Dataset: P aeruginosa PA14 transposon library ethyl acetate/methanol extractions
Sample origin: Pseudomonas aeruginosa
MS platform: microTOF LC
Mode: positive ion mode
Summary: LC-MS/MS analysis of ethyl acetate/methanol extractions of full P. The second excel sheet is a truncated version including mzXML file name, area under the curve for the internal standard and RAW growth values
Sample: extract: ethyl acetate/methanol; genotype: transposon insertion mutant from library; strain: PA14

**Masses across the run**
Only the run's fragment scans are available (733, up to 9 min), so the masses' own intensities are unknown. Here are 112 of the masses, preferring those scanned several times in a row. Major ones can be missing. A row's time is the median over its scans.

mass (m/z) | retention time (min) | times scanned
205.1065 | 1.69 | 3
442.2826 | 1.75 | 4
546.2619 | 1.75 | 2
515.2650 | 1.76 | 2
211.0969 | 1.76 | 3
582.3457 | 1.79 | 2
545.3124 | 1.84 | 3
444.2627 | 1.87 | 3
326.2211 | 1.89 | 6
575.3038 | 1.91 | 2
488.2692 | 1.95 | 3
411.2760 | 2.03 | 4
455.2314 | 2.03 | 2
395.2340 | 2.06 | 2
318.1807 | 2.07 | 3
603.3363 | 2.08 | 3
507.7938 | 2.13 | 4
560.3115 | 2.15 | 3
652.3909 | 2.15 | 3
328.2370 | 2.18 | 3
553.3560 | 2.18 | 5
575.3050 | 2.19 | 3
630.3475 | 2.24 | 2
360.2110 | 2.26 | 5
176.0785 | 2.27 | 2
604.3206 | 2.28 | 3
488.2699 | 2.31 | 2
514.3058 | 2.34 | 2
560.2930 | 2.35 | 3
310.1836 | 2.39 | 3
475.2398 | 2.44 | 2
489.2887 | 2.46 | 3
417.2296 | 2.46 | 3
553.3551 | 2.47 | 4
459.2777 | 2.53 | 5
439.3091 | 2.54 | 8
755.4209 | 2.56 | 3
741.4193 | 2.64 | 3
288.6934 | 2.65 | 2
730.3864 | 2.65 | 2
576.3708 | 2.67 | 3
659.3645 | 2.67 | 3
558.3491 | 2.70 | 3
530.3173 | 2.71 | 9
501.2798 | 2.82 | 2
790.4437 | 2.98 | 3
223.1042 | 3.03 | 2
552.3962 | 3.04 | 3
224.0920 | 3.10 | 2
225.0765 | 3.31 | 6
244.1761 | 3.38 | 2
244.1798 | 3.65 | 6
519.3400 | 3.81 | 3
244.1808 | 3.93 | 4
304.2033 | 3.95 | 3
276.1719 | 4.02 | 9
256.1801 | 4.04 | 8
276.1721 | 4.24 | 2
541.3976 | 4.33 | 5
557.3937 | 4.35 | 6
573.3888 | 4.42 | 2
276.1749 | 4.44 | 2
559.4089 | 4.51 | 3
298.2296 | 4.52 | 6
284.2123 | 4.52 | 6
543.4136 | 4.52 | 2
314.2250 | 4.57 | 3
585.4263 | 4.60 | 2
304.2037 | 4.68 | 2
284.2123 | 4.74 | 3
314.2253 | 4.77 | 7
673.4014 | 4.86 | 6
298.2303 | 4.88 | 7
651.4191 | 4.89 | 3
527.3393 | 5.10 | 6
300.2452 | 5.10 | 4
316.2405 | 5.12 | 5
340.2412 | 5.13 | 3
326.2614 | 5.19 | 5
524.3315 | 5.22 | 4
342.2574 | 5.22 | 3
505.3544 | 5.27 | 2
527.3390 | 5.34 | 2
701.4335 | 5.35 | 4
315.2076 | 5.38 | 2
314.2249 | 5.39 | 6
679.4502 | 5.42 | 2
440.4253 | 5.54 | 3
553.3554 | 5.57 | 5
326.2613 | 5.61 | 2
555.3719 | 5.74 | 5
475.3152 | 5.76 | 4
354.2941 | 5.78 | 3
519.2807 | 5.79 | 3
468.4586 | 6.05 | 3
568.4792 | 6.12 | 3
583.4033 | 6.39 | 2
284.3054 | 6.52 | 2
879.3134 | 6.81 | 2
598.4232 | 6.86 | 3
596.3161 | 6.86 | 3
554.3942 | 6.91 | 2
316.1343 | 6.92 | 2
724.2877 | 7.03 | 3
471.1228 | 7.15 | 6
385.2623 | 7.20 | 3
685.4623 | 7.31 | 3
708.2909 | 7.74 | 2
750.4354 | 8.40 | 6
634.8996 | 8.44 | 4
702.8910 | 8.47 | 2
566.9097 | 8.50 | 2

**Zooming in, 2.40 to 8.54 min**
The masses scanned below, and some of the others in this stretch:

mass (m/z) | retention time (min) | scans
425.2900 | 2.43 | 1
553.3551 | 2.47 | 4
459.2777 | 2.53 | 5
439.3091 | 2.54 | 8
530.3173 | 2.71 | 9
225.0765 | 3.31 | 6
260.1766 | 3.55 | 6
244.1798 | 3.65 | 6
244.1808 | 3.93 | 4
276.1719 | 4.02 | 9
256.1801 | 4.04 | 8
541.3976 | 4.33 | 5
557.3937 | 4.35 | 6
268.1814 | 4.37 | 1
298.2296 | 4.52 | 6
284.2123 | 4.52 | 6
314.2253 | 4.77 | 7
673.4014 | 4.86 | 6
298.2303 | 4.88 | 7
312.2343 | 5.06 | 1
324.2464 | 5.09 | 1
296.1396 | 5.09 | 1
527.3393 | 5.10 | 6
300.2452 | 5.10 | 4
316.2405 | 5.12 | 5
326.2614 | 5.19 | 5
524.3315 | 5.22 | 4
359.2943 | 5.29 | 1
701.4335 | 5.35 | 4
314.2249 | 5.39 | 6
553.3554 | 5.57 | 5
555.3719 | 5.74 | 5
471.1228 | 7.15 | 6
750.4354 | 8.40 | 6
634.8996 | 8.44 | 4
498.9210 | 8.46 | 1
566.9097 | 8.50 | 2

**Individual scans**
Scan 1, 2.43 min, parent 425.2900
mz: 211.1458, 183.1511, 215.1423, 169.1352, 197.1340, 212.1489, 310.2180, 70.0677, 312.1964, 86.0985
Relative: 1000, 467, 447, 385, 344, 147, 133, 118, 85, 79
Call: Best ion formula, uncertain: C24H41O6+. This spectrum alone may not be enough to confirm it.

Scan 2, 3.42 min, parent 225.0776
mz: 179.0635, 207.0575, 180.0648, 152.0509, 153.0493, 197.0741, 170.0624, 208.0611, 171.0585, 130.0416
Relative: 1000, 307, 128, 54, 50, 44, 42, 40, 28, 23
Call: Best ion formula, uncertain: C12H9N4O+. Some main peaks are unassigned, so the spectrum may be mixed.

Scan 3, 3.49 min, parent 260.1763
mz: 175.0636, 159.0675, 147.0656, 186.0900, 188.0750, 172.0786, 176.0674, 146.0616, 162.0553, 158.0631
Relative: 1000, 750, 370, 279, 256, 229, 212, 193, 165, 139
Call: Probably not a sample metabolite as such: calcium adduct ion, CaC15H26N+.

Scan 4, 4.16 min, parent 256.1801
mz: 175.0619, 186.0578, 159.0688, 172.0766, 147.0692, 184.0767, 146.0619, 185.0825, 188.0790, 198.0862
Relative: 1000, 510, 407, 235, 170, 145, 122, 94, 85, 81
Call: Probably not a sample metabolite as such: calcium adduct ion, CaC12H28N2O+. A better scan would help confirm this.

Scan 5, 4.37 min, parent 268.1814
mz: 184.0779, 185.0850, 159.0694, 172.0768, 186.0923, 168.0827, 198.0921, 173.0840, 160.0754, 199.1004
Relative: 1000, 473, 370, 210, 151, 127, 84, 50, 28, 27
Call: Probably not a sample metabolite as such: calcium adduct ion, CaC13H28N2O+.

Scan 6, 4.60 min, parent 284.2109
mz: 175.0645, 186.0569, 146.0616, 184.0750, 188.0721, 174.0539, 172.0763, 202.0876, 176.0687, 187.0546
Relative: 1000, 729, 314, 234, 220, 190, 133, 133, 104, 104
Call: Probably not a sample metabolite as such: calcium adduct ion, CaC14H32N2O+. A better scan would help confirm this.

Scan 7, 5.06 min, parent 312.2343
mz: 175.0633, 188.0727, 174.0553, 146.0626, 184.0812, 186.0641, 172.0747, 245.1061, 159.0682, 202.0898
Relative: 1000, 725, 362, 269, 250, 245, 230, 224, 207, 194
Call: Best ion formula, uncertain: C21H30NO+. A better scan would help confirm this. Some main peaks are unassigned, so the spectrum may be mixed.

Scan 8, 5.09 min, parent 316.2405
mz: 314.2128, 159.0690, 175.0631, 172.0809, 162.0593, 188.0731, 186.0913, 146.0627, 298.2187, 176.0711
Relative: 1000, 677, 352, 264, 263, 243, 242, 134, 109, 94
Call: Probably not a sample metabolite as such: calcium adduct ion, CaC15H36N2O2+. A better scan would help confirm this.

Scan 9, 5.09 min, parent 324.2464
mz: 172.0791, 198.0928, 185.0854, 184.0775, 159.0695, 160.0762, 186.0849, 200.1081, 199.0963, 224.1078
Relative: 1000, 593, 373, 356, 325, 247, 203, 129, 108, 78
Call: Probably not a sample metabolite as such: calcium adduct ion, CaC17H36N2O+.

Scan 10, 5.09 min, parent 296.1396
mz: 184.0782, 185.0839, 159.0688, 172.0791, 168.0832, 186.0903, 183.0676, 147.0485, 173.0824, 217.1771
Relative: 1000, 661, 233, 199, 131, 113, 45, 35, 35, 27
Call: Best ion formula, uncertain: C17H18N3O2+. Some main peaks are unassigned, so the spectrum may be mixed.

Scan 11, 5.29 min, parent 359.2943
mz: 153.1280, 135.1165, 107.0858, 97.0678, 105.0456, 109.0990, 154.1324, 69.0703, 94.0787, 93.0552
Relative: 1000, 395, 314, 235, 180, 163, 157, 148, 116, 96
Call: Fragment formulas: 153.1280 C10H17O+, 135.1165 C10H15+. Best ion formula, uncertain: C24H39O2+.

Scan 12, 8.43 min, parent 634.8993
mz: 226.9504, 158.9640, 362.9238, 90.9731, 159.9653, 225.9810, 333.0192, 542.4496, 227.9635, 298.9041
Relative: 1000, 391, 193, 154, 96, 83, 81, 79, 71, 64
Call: Likely inorganic or metal-containing ion.

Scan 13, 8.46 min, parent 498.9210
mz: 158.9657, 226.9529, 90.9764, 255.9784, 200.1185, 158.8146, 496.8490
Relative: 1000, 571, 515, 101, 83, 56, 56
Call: Likely inorganic or metal-containing ion.

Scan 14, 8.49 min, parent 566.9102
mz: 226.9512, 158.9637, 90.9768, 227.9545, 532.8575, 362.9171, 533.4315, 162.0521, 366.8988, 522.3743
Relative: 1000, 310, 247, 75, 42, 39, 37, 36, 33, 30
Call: Likely inorganic or metal-containing ion.

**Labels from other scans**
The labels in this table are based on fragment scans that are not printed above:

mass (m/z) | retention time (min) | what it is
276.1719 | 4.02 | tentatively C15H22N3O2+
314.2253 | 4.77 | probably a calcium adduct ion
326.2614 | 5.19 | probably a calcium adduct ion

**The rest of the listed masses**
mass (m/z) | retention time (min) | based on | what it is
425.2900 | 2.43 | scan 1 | tentatively C24H41O6+
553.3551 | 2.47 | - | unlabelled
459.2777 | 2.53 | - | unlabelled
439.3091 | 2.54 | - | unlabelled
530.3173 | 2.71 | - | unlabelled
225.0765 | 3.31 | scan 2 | tentatively C12H9N4O+ (the spectrum may be mixed)
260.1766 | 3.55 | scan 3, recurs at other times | probably a calcium adduct ion (perhaps background, or a peak's tail)
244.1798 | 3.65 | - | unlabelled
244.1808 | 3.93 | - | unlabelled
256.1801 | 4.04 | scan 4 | probably a calcium adduct ion
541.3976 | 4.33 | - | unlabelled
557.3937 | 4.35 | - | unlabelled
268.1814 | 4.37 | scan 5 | probably a calcium adduct ion
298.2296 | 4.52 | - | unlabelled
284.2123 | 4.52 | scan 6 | probably a calcium adduct ion
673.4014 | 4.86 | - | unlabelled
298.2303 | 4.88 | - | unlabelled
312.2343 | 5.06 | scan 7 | tentatively C21H30NO+ (the spectrum may be mixed)
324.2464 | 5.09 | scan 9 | probably a calcium adduct ion
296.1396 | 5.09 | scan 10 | tentatively C17H18N3O2+ (the spectrum may be mixed)
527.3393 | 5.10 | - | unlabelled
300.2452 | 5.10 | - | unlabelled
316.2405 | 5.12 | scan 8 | probably a calcium adduct ion
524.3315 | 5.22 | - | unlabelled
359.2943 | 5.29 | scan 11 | tentatively C24H39O2+
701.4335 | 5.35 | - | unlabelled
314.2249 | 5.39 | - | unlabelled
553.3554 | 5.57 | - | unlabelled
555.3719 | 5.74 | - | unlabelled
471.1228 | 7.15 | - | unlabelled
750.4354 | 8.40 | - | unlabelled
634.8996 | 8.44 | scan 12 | probably an inorganic or metal-containing ion
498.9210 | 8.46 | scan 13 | probably an inorganic or metal-containing ion
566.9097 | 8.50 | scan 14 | probably an inorganic or metal-containing ion